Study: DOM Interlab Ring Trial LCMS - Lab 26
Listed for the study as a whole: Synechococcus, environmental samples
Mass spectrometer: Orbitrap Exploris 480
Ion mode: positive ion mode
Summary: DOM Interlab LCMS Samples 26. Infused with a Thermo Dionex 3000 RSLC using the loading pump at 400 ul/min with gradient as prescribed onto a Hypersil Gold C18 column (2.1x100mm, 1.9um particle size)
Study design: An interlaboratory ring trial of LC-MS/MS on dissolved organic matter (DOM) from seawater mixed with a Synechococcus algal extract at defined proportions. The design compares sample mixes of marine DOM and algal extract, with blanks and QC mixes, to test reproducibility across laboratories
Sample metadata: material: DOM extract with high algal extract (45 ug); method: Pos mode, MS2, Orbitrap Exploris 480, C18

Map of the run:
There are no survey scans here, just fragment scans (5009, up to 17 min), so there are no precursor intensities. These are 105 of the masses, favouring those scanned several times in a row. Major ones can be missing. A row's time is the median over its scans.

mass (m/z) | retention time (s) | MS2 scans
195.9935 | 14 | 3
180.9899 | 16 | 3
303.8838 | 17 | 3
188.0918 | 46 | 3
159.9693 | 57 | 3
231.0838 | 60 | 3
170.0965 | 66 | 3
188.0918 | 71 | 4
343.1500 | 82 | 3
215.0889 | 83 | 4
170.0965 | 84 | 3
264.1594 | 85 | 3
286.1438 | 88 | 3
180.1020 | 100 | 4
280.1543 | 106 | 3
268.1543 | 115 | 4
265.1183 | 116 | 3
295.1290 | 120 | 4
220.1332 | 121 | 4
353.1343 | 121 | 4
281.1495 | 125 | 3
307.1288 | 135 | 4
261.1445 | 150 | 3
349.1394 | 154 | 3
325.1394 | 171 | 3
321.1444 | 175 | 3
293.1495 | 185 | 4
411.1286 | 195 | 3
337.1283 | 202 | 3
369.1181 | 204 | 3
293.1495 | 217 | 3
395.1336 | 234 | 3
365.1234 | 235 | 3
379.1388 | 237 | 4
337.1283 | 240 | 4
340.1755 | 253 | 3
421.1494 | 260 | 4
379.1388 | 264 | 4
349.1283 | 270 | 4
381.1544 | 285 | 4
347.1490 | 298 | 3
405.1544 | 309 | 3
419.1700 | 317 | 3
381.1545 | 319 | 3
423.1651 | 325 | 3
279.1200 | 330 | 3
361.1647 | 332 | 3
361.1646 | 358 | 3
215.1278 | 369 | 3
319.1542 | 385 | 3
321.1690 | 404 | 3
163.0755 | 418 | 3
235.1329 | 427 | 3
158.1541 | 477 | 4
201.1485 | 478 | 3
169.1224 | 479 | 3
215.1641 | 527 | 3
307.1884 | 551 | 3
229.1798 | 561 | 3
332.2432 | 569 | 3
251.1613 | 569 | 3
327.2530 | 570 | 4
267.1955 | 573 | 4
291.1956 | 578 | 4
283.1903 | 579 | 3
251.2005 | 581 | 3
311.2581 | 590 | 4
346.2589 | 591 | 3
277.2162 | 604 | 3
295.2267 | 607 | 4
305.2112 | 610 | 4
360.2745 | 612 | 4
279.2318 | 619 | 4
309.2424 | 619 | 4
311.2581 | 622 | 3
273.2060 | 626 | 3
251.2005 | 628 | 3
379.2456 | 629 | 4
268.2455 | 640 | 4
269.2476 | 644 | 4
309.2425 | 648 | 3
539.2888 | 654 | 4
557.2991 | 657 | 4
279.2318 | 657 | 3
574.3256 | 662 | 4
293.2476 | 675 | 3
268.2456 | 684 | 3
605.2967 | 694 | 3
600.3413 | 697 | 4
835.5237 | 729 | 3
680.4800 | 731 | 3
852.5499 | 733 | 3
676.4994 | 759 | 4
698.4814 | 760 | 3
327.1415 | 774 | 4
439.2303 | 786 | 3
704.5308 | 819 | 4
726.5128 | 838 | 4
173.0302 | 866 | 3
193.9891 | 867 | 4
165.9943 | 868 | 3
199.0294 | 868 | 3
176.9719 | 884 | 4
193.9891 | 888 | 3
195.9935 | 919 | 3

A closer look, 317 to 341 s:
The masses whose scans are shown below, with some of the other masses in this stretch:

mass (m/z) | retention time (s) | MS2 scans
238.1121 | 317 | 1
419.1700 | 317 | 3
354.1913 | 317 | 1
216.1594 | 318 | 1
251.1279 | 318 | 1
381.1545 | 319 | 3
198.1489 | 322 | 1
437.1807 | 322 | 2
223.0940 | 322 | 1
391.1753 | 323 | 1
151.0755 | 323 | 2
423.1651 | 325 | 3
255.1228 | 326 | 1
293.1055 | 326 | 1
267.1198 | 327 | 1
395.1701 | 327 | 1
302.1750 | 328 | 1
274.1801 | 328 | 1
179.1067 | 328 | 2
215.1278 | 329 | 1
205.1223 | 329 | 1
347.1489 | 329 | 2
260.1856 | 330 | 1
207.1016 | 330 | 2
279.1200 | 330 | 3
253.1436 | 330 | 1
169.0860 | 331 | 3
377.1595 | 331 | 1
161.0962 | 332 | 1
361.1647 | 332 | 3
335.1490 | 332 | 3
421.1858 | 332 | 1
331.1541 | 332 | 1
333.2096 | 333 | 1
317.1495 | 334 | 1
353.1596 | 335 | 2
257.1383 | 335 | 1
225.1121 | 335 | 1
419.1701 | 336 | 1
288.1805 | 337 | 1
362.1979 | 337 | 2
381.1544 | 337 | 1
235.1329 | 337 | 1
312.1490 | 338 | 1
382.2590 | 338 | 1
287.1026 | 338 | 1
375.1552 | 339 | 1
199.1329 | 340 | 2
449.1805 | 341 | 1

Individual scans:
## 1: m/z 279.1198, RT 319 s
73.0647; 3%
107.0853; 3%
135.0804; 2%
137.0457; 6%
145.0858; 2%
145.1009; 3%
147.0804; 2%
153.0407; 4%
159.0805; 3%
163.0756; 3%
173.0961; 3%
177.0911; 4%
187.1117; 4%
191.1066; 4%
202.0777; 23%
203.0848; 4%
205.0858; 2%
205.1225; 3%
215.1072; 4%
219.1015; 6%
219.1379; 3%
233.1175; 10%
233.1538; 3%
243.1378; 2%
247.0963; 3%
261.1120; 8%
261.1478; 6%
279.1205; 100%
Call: Best ion formula, uncertain: C13H20NaO5+. Another ion of the same compound would help confirm this.

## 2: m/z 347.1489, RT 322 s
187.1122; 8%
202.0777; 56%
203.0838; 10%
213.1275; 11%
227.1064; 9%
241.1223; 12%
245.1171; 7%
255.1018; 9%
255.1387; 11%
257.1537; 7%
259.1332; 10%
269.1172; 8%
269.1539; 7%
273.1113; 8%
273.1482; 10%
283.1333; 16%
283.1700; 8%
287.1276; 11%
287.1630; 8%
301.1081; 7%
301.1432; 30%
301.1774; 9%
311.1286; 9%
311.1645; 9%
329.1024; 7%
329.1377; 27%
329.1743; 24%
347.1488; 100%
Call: Composition C19H23O6+; not identified further. (p = 1.00).
Peaks:
m/z 347.1488 precursor
m/z 329.1377 C19H21O5+ (loss of H2O)
m/z 311.1286 C19H19O4+ (loss of 2 H2O)
m/z 301.1432 C18H21O4+ (loss of CH2O2)
m/z 287.1276 C17H19O4+ (loss of C2H4O2)
m/z 283.1333 C18H19O3+ (loss of CH2O2 + H2O)
m/z 273.1482 C17H21O3+ (loss of C2H2O3)
m/z 273.1113 C16H17O4+ (loss of C3H6O2)
m/z 269.1539 C18H21O2+ (loss of CH2O4)
m/z 269.1172 C17H17O3+ (loss of C2H6O3)
m/z 259.1332 C16H19O3+ (loss of C3H4O3)
m/z 257.1537 C17H21O2+ (loss of C2H2O4)
m/z 255.1387 C17H19O2+ (loss of C2H4O4)
m/z 255.1018 C16H15O3+ (loss of C3H8O3)
m/z 245.1171 C15H17O3+
m/z 241.1223 C16H17O2+
m/z 227.1064 C15H15O2+
m/z 213.1275 C15H17O+
m/z 187.1122 C13H15O+

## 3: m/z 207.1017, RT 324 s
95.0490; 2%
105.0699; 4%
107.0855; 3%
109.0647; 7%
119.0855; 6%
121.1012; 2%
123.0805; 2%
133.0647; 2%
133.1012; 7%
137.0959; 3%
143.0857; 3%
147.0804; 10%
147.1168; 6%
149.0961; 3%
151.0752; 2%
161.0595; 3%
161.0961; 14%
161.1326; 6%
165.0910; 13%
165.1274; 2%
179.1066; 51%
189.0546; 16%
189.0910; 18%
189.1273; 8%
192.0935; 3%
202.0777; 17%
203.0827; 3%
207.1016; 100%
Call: Composition C12H15O3+; not identified further. (p = 1.00).
Peaks:
m/z 207.1016 precursor
m/z 189.0910 C12H13O2+ (loss of H2O)
m/z 179.1066 C11H15O2+ (loss of CO)
m/z 165.0910 C10H13O2+ (loss of C2H2O)
m/z 161.0961 C11H13O+ (loss of CH2O2)
m/z 161.0595 C10H9O2+ (loss of C2H6O)
m/z 151.0752 C9H11O2+ (loss of C3H4O)
m/z 149.0961 C10H13O+ (loss of C2H2O2)
m/z 147.0804 C10H11O+ (loss of C2H4O2)
m/z 143.0857 C11H11+ (loss of CH2O2 + H2O)
m/z 137.0959 C9H13O+ (loss of C3H2O2)
m/z 133.1012 C10H13+ (loss of C2H2O3)
m/z 133.0647 C9H9O+ (loss of C3H6O2)
m/z 119.0855 C9H11+ (loss of C3H4O3)
m/z 109.0647 C7H9O+ (loss of C5H6O2)
m/z 107.0855 C8H11+
m/z 105.0699 C8H9+
m/z 95.0490 C6H7O+

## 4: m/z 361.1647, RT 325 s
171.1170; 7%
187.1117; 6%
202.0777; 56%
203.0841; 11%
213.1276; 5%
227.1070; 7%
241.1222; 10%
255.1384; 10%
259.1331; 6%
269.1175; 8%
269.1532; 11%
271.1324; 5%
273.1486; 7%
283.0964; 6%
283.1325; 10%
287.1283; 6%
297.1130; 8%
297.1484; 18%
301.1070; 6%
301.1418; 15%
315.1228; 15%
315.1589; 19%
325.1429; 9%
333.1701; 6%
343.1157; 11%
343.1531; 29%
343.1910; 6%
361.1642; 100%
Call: Likely formula C20H24O6 ([M+H]+, ion C20H25O6+). (p = 0.85).
Peaks:
m/z 361.1642 precursor
m/z 343.1531 C20H23O5+ (loss of H2O)
m/z 333.1701 C19H25O5+ (loss of CO)
m/z 325.1429 C20H21O4+ (loss of 2 H2O)
m/z 315.1589 C19H23O4+ (loss of CH2O2)
m/z 315.1228 C18H19O5+ (loss of C2H6O)
m/z 301.1070 C17H17O5+ (loss of C3H8O)
m/z 297.1484 C19H21O3+ (loss of CH2O2 + H2O)
m/z 297.1130 C18H17O4+
m/z 287.1283 C17H19O4+ (loss of C3H6O2)
m/z 283.1325 C18H19O3+ (loss of C2H6O3)
m/z 283.0964 C17H15O4+
m/z 273.1486 C17H21O3+ (loss of C3H4O3)
m/z 271.1324 C17H19O3+ (loss of C3H6O3)
m/z 269.1532 C18H21O2+ (loss of C2H4O4)
m/z 269.1175 C17H17O3+ (loss of C3H8O3)
m/z 259.1331 C16H19O3+
m/z 255.1384 C17H19O2+
m/z 241.1222 C16H17O2+
m/z 227.1070 C15H15O2+
m/z 213.1276 C15H17O+
m/z 187.1117 C13H15O+
m/z 171.1170 C13H15+

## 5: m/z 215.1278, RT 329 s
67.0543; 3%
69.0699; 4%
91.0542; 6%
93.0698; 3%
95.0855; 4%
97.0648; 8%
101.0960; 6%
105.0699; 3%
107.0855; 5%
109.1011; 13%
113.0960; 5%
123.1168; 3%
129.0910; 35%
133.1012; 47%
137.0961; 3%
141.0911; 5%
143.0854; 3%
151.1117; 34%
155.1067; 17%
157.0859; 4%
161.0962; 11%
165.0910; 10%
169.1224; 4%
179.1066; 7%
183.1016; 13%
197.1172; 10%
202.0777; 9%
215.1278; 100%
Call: Likely formula C11H18O4 ([M+H]+, ion C11H19O4+). (p = 0.95).
Peaks:
m/z 215.1278 precursor
m/z 197.1172 C11H17O3+ (loss of H2O)
m/z 183.1016 C10H15O3+ (loss of CH4O)
m/z 179.1066 C11H15O2+ (loss of 2 H2O)
m/z 169.1224 C10H17O2+ (loss of CH2O2)
m/z 165.0910 C10H13O2+
m/z 161.0962 C11H13O+ (loss of 3 H2O)
m/z 157.0859 C8H13O3+ (loss of C3H6O)
m/z 155.1067 C9H15O2+ (loss of C2H4O2)
m/z 151.1117 C10H15O+ (loss of CH2O2 + H2O)
m/z 143.0854 C11H11+
m/z 141.0911 C8H13O2+ (loss of C3H6O2)
m/z 137.0961 C9H13O+ (loss of C2H6O3)
m/z 133.1012 C10H13+
m/z 129.0910 C7H13O2+ (loss of C4H6O2)
m/z 123.1168 C9H15+ (loss of C2H4O4)
m/z 113.0960 C7H13O+
m/z 109.1011 C8H13+
m/z 107.0855 C8H11+
m/z 105.0699 C8H9+
m/z 101.0960 C6H13O+
m/z 97.0648 C6H9O+
m/z 95.0855 C7H11+
m/z 93.0698 C7H9+
m/z 91.0542 C7H7+
m/z 69.0699 C5H9+
m/z 67.0543 C5H7+

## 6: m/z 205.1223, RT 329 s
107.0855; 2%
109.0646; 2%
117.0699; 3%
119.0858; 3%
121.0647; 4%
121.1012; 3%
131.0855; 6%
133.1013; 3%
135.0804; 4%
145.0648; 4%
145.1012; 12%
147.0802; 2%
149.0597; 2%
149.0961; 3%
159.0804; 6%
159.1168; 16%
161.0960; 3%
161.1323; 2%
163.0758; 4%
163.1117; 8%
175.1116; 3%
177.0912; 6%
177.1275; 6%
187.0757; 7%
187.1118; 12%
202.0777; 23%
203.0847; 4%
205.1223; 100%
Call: Composition C13H17O2+; not identified further. (p = 1.00).
Peaks:
m/z 205.1223 precursor
m/z 187.1118 C13H15O+ (loss of H2O)
m/z 177.1275 C12H17O+ (loss of CO)
m/z 177.0912 C11H13O2+ (loss of C2H4)
m/z 175.1116 C12H15O+ (loss of CH2O)
m/z 163.1117 C11H15O+ (loss of C2H2O)
m/z 163.0758 C10H11O2+ (loss of C3H6)
m/z 161.1323 C12H17+ (loss of CO2)
m/z 161.0960 C11H13O+ (loss of C2H4O)
m/z 159.1168 C12H15+ (loss of CH2O2)
m/z 159.0804 C11H11O+ (loss of C2H6O)
m/z 149.0961 C10H13O+ (loss of C3H4O)
m/z 149.0597 C9H9O2+ (loss of C4H8)
m/z 147.0802 C10H11O+ (loss of C3H6O)
m/z 145.1012 C11H13+ (loss of C2H4O2)
m/z 145.0648 C10H9O+ (loss of C3H8O)
m/z 135.0804 C9H11O+ (loss of C4H6O)
m/z 133.1013 C10H13+ (loss of C3H4O2)
m/z 131.0855 C10H11+ (loss of C3H6O2)
m/z 121.0647 C8H9O+ (loss of C5H8O)
m/z 119.0858 C9H11+ (loss of C4H6O2)
m/z 117.0699 C9H9+ (loss of C4H8O2)
m/z 109.0646 C7H9O+ (loss of C6H8O)
m/z 107.0855 C8H11+ (loss of C5H6O2)

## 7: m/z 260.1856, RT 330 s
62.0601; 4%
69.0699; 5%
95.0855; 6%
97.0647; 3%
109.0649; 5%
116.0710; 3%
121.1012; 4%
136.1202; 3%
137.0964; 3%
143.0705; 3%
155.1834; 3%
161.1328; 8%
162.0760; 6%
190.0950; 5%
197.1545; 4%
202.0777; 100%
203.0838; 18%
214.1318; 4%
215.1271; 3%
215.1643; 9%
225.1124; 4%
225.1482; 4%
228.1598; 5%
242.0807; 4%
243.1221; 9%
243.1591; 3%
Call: Best ion formula, uncertain: C13H26NO4+. Some main peaks are unassigned, so the spectrum may be mixed.

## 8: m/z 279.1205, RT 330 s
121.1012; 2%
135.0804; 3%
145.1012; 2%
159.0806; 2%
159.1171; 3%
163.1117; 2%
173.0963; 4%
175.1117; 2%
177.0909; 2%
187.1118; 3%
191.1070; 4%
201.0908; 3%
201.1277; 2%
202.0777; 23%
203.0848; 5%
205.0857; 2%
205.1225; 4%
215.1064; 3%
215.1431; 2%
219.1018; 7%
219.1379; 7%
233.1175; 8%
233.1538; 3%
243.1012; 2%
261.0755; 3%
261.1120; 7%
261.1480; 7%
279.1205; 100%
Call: Composition C13H20NaO5+; not identified further. Another ion of the same compound would help confirm this.

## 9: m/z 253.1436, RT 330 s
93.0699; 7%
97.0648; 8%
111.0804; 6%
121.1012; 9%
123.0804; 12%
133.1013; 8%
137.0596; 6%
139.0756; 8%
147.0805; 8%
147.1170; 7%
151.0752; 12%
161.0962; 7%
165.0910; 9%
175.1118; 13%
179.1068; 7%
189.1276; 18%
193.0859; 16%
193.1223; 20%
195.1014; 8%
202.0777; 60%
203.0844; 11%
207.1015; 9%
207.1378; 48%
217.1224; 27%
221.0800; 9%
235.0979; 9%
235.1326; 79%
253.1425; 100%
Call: Composition C14H21O4+; not identified further. (p = 1.00).
Peaks:
m/z 253.1425 precursor
m/z 235.1326 C14H19O3+ (loss of H2O)
m/z 217.1224 C14H17O2+ (loss of 2 H2O)
m/z 207.1378 C13H19O2+ (loss of CH2O2)
m/z 207.1015 C12H15O3+ (loss of C2H6O)
m/z 195.1014 C11H15O3+ (loss of C3H6O)
m/z 193.1223 C12H17O2+ (loss of C2H4O2)
m/z 193.0859 C11H13O3+ (loss of C3H8O)
m/z 189.1276 C13H17O+ (loss of CH2O2 + H2O)
m/z 179.1068 C11H15O2+ (loss of C3H6O2)
m/z 175.1118 C12H15O+ (loss of C2H6O3)
m/z 165.0910 C10H13O2+ (loss of C4H8O2)
m/z 161.0962 C11H13O+ (loss of C3H8O3)
m/z 151.0752 C9H11O2+
m/z 147.1170 C11H15+
m/z 147.0805 C10H11O+
m/z 139.0756 C8H11O2+
m/z 137.0596 C8H9O2+
m/z 133.1013 C10H13+
m/z 111.0804 C7H11O+
m/z 97.0648 C6H9O+
m/z 93.0699 C7H9+

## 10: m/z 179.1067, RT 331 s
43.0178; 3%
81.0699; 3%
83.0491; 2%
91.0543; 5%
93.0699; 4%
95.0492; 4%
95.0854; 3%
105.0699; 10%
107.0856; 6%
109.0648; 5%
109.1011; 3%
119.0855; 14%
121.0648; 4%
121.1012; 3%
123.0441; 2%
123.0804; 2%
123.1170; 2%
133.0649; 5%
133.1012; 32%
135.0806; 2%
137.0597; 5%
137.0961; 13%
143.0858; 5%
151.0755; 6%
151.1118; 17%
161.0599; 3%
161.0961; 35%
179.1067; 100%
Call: Composition C11H15O2+; not identified further. (p = 1.00).
Peaks:
m/z 179.1067 precursor
m/z 161.0961 C11H13O+ (loss of H2O)
m/z 151.1118 C10H15O+ (loss of CO)
m/z 151.0755 C9H11O2+ (loss of C2H4)
m/z 143.0858 C11H11+ (loss of 2 H2O)
m/z 137.0961 C9H13O+ (loss of C2H2O)
m/z 137.0597 C8H9O2+ (loss of C3H6)
m/z 135.0806 C9H11O+ (loss of C2H4O)
m/z 133.1012 C10H13+ (loss of CH2O2)
m/z 133.0649 C9H9O+ (loss of C2H6O)
m/z 123.1170 C9H15+ (loss of C2O2)
m/z 123.0441 C7H7O2+ (loss of C4H8)
m/z 121.0648 C8H9O+ (loss of C3H6O)
m/z 119.0855 C9H11+ (loss of C2H4O2)
m/z 109.1011 C8H13+ (loss of C3H2O2)
m/z 109.0648 C7H9O+ (loss of C4H6O)
m/z 107.0856 C8H11+ (loss of C3H4O2)
m/z 105.0699 C8H9+ (loss of C3H6O2)
m/z 95.0854 C7H11+ (loss of C4H4O2)
m/z 95.0492 C6H7O+ (loss of C5H8O)
m/z 93.0699 C7H9+ (loss of C4H6O2)
m/z 91.0543 C7H7+ (loss of C4H8O2)
m/z 83.0491 C5H7O+ (loss of C6H8O)
m/z 81.0699 C6H9+ (loss of C5H6O2)
m/z 43.0178 C2H3O+

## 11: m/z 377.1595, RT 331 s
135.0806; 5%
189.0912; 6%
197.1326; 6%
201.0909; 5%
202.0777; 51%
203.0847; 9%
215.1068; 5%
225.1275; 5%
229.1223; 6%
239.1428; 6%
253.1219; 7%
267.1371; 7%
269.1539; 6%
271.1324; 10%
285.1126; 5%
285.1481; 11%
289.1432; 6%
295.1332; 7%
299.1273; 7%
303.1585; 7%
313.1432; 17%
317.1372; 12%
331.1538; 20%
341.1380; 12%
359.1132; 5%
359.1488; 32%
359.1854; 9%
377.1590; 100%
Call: Composition C20H25O7+; not identified further. (p = 1.00).
Peaks:
m/z 377.1590 precursor
m/z 359.1488 C20H23O6+ (loss of H2O)
m/z 341.1380 C20H21O5+ (loss of 2 H2O)
m/z 331.1538 C19H23O5+ (loss of CH2O2)
m/z 313.1432 C19H21O4+ (loss of CH2O2 + H2O)
m/z 303.1585 C18H23O4+ (loss of C2H2O3)
m/z 299.1273 C18H19O4+ (loss of C2H6O3)
m/z 295.1332 C19H19O3+
m/z 289.1432 C17H21O4+ (loss of C3H4O3)
m/z 285.1481 C18H21O3+ (loss of C2H4O4)
m/z 285.1126 C17H17O4+ (loss of C3H8O3)
m/z 271.1324 C17H19O3+
m/z 269.1539 C18H21O2+
m/z 267.1371 C18H19O2+
m/z 253.1219 C17H17O2+
m/z 239.1428 C17H19O+
m/z 229.1223 C15H17O2+
m/z 225.1275 C16H17O+
m/z 215.1068 C14H15O2+
m/z 201.0909 C13H13O2+
m/z 197.1326 C15H17+
m/z 189.0912 C12H13O2+
m/z 135.0806 C9H11O+

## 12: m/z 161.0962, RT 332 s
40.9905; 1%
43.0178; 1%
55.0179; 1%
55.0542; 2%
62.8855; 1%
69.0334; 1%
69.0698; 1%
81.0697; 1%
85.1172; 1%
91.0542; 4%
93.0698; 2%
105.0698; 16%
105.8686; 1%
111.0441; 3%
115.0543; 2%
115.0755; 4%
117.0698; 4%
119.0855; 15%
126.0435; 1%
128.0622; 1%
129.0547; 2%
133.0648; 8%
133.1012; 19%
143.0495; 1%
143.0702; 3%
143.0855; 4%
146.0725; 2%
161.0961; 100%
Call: Composition C11H13O+; not identified further. (p = 0.99).
Peaks:
m/z 161.0961 precursor
m/z 143.0855 C11H11+ (loss of H2O)
m/z 133.1012 C10H13+ (loss of CO)
m/z 133.0648 C9H9O+ (loss of C2H4)
m/z 119.0855 C9H11+ (loss of C2H2O)
m/z 117.0698 C9H9+ (loss of C2H4O)
m/z 115.0543 C9H7+ (loss of C2H6O)
m/z 105.0698 C8H9+ (loss of C3H4O)
m/z 93.0698 C7H9+ (loss of C4H4O)
m/z 91.0542 C7H7+ (loss of C4H6O)
m/z 81.0697 C6H9+ (loss of C5H4O)
m/z 69.0698 C5H9+ (loss of C6H4O)
m/z 69.0334 C4H5O+ (loss of C7H8)
m/z 55.0542 C4H7+
m/z 55.0179 C3H3O+
m/z 43.0178 C2H3O+

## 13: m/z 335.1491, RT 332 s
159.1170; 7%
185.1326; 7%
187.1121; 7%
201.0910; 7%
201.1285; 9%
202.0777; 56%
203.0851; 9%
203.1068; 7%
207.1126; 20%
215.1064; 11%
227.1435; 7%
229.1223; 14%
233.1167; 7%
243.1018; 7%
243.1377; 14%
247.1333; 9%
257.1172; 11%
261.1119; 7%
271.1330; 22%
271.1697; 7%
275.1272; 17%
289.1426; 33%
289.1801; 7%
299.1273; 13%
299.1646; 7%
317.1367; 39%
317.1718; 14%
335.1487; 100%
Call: Likely formula C18H22O6 ([M+H]+, ion C18H23O6+). (p = 0.83).
Peaks:
m/z 335.1487 precursor
m/z 299.1273 C18H19O4+ (loss of 2 H2O)
m/z 289.1426 C17H21O4+ (loss of CH2O2)
m/z 275.1272 C16H19O4+ (loss of C2H4O2)
m/z 271.1330 C17H19O3+ (loss of CH2O2 + H2O)
m/z 261.1119 C15H17O4+ (loss of C3H6O2)
m/z 257.1172 C16H17O3+ (loss of C2H6O3)
m/z 247.1333 C15H19O3+ (loss of C3H4O3)
m/z 243.1377 C16H19O2+ (loss of C2H4O4)
m/z 243.1018 C15H15O3+ (loss of C3H8O3)
m/z 233.1167 C14H17O3+
m/z 229.1223 C15H17O2+
m/z 227.1435 C16H19O+
m/z 215.1064 C14H15O2+
m/z 203.1068 C13H15O2+
m/z 201.0910 C13H13O2+
m/z 187.1121 C13H15O+
m/z 185.1326 C14H17+
m/z 159.1170 C12H15+

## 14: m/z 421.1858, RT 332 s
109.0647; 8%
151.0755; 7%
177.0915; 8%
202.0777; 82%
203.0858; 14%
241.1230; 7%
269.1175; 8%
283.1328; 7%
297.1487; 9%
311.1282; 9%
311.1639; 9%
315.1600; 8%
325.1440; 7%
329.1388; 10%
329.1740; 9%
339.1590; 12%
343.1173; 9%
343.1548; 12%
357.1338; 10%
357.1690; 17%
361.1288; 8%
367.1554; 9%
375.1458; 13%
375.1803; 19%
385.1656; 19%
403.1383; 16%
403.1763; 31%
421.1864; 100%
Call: Likely formula C22H28O8 ([M+H]+, ion C22H29O8+). (p = 0.84).
Peaks:
m/z 421.1864 precursor
m/z 403.1763 C22H27O7+ (loss of H2O)
m/z 385.1656 C22H25O6+ (loss of 2 H2O)
m/z 375.1803 C21H27O6+ (loss of CH2O2)
m/z 361.1288 C19H21O7+ (loss of C3H8O)
m/z 357.1690 C21H25O5+ (loss of CH2O2 + H2O)
m/z 357.1338 C20H21O6+
m/z 343.1548 C20H23O5+ (loss of C2H6O3)
m/z 343.1173 C19H19O6+
m/z 339.1590 C21H23O4+
m/z 329.1740 C20H25O4+ (loss of C2H4O4)
m/z 329.1388 C19H21O5+ (loss of C3H8O3)
m/z 325.1440 C20H21O4+
m/z 315.1600 C19H23O4+
m/z 311.1639 C20H23O3+
m/z 311.1282 C19H19O4+
m/z 297.1487 C19H21O3+
m/z 283.1328 C18H19O3+
m/z 269.1175 C17H17O3+
m/z 241.1230 C16H17O2+
m/z 177.0915 C11H13O2+
m/z 151.0755 C9H11O2+
m/z 109.0647 C7H9O+

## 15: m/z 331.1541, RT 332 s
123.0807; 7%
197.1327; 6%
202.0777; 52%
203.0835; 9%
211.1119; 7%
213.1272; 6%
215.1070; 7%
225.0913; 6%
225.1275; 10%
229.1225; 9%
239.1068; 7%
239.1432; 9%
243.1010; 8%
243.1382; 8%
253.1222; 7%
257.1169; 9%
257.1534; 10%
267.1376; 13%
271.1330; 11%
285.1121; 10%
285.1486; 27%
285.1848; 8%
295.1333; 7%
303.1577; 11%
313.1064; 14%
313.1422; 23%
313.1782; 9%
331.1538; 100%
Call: Composition C19H23O5+; not identified further. (p = 1.00).
Peaks:
m/z 331.1538 precursor
m/z 295.1333 C19H19O3+ (loss of 2 H2O)
m/z 285.1486 C18H21O3+ (loss of CH2O2)
m/z 285.1121 C17H17O4+ (loss of C2H6O)
m/z 271.1330 C17H19O3+ (loss of C2H4O2)
m/z 267.1376 C18H19O2+ (loss of CH2O2 + H2O)
m/z 257.1534 C17H21O2+ (loss of C2H2O3)
m/z 257.1169 C16H17O3+ (loss of C3H6O2)
m/z 253.1222 C17H17O2+ (loss of C2H6O3)
m/z 243.1382 C16H19O2+ (loss of C3H4O3)
m/z 243.1010 C15H15O3+ (loss of C4H8O2)
m/z 239.1432 C17H19O+ (loss of C2H4O4)
m/z 239.1068 C16H15O2+ (loss of C3H8O3)
m/z 229.1225 C15H17O2+
m/z 225.1275 C16H17O+
m/z 225.0913 C15H13O2+
m/z 215.1070 C14H15O2+
m/z 213.1272 C15H17O+
m/z 211.1119 C15H15O+
m/z 197.1327 C15H17+

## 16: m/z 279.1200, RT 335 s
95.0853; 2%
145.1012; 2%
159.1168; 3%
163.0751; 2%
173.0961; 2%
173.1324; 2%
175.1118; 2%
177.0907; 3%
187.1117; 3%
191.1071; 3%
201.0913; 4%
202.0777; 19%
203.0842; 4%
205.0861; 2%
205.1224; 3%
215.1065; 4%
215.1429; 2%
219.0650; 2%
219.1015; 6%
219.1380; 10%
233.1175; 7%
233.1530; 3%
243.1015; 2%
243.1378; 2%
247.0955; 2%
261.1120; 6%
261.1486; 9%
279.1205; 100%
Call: Composition C13H20NaO5+; not identified further. Another ion of the same compound would help confirm this.

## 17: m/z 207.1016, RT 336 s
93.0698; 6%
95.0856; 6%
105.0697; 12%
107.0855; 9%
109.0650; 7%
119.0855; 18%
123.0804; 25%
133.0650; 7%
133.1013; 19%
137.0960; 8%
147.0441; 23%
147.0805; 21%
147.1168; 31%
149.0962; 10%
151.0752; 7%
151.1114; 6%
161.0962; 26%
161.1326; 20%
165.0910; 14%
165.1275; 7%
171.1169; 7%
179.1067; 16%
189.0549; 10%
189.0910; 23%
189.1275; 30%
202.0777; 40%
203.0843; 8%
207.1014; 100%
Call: Composition C12H15O3+; not identified further. (p = 0.99).
Peaks:
m/z 207.1014 precursor
m/z 189.0910 C12H13O2+ (loss of H2O)
m/z 179.1067 C11H15O2+ (loss of CO)
m/z 165.0910 C10H13O2+ (loss of C2H2O)
m/z 161.0962 C11H13O+ (loss of CH2O2)
m/z 151.1114 C10H15O+ (loss of C2O2)
m/z 151.0752 C9H11O2+ (loss of C3H4O)
m/z 149.0962 C10H13O+ (loss of C2H2O2)
m/z 147.0805 C10H11O+ (loss of C2H4O2)
m/z 147.0441 C9H7O2+ (loss of C3H8O)
m/z 137.0960 C9H13O+ (loss of C3H2O2)
m/z 133.1013 C10H13+ (loss of C2H2O3)
m/z 133.0650 C9H9O+ (loss of C3H6O2)
m/z 119.0855 C9H11+ (loss of C3H4O3)
m/z 109.0650 C7H9O+ (loss of C5H6O2)
m/z 107.0855 C8H11+
m/z 105.0697 C8H9+
m/z 95.0856 C7H11+
m/z 93.0698 C7H9+

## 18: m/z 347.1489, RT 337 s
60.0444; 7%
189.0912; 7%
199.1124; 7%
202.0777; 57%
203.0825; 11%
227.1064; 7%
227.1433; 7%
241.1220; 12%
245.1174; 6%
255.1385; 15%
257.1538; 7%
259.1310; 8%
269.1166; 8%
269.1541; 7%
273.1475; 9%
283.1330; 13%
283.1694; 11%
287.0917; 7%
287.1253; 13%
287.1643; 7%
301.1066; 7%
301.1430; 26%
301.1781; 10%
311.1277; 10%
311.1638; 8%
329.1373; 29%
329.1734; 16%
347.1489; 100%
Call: Composition C19H23O6+; not identified further. (p = 1.00).
Peaks:
m/z 347.1489 precursor
m/z 329.1373 C19H21O5+ (loss of H2O)
m/z 311.1277 C19H19O4+ (loss of 2 H2O)
m/z 301.1430 C18H21O4+ (loss of CH2O2)
m/z 301.1066 C17H17O5+ (loss of C2H6O)
m/z 287.0917 C16H15O5+ (loss of C3H8O)
m/z 283.1330 C18H19O3+ (loss of CH2O2 + H2O)
m/z 269.1541 C18H21O2+ (loss of CH2O4)
m/z 269.1166 C17H17O3+ (loss of C2H6O3)
m/z 257.1538 C17H21O2+ (loss of C2H2O4)
m/z 255.1385 C17H19O2+ (loss of C2H4O4)
m/z 245.1174 C15H17O3+
m/z 241.1220 C16H17O2+
m/z 227.1433 C16H19O+
m/z 227.1064 C15H15O2+
m/z 199.1124 C14H15O+
m/z 189.0912 C12H13O2+

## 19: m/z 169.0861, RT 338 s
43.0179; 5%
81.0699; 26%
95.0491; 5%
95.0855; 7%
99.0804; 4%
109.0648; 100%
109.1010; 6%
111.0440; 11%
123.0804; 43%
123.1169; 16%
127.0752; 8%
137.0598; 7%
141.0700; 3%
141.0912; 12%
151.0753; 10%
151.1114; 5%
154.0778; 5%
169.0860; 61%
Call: Likely formula C9H12O3 ([M+H]+, ion C9H13O3+). (p = 0.74).
Peaks:
m/z 169.0860 precursor
m/z 151.0753 C9H11O2+ (loss of H2O)
m/z 141.0912 C8H13O2+ (loss of CO)
m/z 137.0598 C8H9O2+ (loss of CH4O)
m/z 127.0752 C7H11O2+ (loss of C2H2O)
m/z 111.0440 C6H7O2+ (loss of C3H6O)
m/z 109.0648 C7H9O+ (loss of C2H4O2)
m/z 95.0855 C7H11+ (loss of C2H2O3)
m/z 95.0491 C6H7O+ (loss of C3H6O2)
m/z 81.0699 C6H9+ (loss of C3H4O3)
m/z 43.0179 C2H3O+

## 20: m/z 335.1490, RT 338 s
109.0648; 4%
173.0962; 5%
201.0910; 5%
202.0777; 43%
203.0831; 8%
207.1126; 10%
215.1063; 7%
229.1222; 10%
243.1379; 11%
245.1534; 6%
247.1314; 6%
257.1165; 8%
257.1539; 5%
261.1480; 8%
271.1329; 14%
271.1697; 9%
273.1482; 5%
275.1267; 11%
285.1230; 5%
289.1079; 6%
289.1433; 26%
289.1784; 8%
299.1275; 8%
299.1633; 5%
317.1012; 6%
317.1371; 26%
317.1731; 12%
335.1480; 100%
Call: Composition C18H23O6+; not identified further. (p = 0.99).
Peaks:
m/z 335.1480 precursor
m/z 299.1275 C18H19O4+ (loss of 2 H2O)
m/z 289.1433 C17H21O4+ (loss of CH2O2)
m/z 289.1079 C16H17O5+ (loss of C2H6O)
m/z 273.1482 C17H21O3+ (loss of CH2O3)
m/z 271.1329 C17H19O3+ (loss of CH2O2 + H2O)
m/z 261.1480 C16H21O3+ (loss of C2H2O3)
m/z 257.1539 C17H21O2+ (loss of CH2O4)
m/z 257.1165 C16H17O3+ (loss of C2H6O3)
m/z 245.1534 C16H21O2+ (loss of C2H2O4)
m/z 243.1379 C16H19O2+ (loss of C2H4O4)
m/z 229.1222 C15H17O2+
m/z 215.1063 C14H15O2+
m/z 201.0910 C13H13O2+
m/z 173.0962 C12H13O+
m/z 109.0648 C7H9O+

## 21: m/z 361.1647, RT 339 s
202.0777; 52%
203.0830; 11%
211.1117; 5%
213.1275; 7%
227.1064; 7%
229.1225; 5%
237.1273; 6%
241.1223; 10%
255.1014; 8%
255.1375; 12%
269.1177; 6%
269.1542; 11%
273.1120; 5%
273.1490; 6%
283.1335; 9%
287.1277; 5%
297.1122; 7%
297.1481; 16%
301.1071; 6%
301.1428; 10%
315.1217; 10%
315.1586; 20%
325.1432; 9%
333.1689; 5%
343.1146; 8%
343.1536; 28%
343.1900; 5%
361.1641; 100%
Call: Likely formula C20H24O6 ([M+H]+, ion C20H25O6+). (p = 0.84).
Peaks:
m/z 361.1641 precursor
m/z 343.1536 C20H23O5+ (loss of H2O)
m/z 333.1689 C19H25O5+ (loss of CO)
m/z 325.1432 C20H21O4+ (loss of 2 H2O)
m/z 315.1586 C19H23O4+ (loss of CH2O2)
m/z 315.1217 C18H19O5+ (loss of C2H6O)
m/z 301.1428 C18H21O4+ (loss of C2H4O2)
m/z 301.1071 C17H17O5+ (loss of C3H8O)
m/z 297.1481 C19H21O3+ (loss of CH2O2 + H2O)
m/z 297.1122 C18H17O4+
m/z 287.1277 C17H19O4+ (loss of C3H6O2)
m/z 283.1335 C18H19O3+ (loss of C2H6O3)
m/z 273.1490 C17H21O3+ (loss of C3H4O3)
m/z 273.1120 C16H17O4+ (loss of C4H8O2)
m/z 269.1542 C18H21O2+ (loss of C2H4O4)
m/z 269.1177 C17H17O3+ (loss of C3H8O3)
m/z 255.1375 C17H19O2+
m/z 255.1014 C16H15O3+
m/z 241.1223 C16H17O2+
m/z 237.1273 C17H17O+
m/z 229.1225 C15H17O2+
m/z 227.1064 C15H15O2+
m/z 213.1275 C15H17O+
m/z 211.1117 C15H15O+

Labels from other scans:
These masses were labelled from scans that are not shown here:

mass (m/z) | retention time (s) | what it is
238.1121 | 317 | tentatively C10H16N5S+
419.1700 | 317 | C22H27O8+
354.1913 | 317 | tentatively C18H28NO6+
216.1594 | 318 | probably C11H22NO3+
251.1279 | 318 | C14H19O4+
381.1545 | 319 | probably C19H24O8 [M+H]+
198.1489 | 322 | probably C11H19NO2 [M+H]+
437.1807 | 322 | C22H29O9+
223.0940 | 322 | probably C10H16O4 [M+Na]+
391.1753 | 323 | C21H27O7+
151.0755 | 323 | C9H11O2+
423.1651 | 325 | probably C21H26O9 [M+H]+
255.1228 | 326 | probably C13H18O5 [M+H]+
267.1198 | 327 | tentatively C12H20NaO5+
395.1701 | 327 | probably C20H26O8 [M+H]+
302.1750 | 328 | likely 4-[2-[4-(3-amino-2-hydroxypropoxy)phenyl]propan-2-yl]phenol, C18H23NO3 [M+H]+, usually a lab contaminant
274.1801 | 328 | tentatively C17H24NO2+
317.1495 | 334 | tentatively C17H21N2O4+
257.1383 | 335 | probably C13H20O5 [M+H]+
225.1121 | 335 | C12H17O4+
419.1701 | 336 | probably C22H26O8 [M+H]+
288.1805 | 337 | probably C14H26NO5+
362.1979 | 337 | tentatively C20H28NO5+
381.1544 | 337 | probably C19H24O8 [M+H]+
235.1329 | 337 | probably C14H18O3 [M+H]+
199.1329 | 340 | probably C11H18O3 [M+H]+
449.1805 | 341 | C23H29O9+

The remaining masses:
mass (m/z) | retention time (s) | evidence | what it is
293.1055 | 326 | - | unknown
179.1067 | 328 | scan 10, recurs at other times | C11H15O2+ (perhaps background, or a peak's tail)
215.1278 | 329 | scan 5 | probably C11H18O4 [M+H]+
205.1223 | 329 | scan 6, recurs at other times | C13H17O2+ (perhaps background, or a peak's tail)
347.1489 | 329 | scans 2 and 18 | C19H23O6+
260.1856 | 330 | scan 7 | tentatively C13H26NO4+ (the spectrum may be mixed)
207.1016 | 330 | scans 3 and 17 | C12H15O3+
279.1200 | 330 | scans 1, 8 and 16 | tentatively C13H20NaO5+
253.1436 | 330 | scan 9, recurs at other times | C14H21O4+ (perhaps background, or a peak's tail)
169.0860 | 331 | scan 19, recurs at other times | probably C9H12O3 [M+H]+ (perhaps background, or a peak's tail)
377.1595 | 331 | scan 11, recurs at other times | C20H25O7+ (perhaps background, or a peak's tail)
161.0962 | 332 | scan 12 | C11H13O+
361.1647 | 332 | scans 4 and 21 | probably C20H24O6 [M+H]+
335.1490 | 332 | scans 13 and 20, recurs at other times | probably C18H22O6 [M+H]+ (perhaps background, or a peak's tail)
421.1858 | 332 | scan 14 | probably C22H28O8 [M+H]+
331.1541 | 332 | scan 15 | C19H23O5+
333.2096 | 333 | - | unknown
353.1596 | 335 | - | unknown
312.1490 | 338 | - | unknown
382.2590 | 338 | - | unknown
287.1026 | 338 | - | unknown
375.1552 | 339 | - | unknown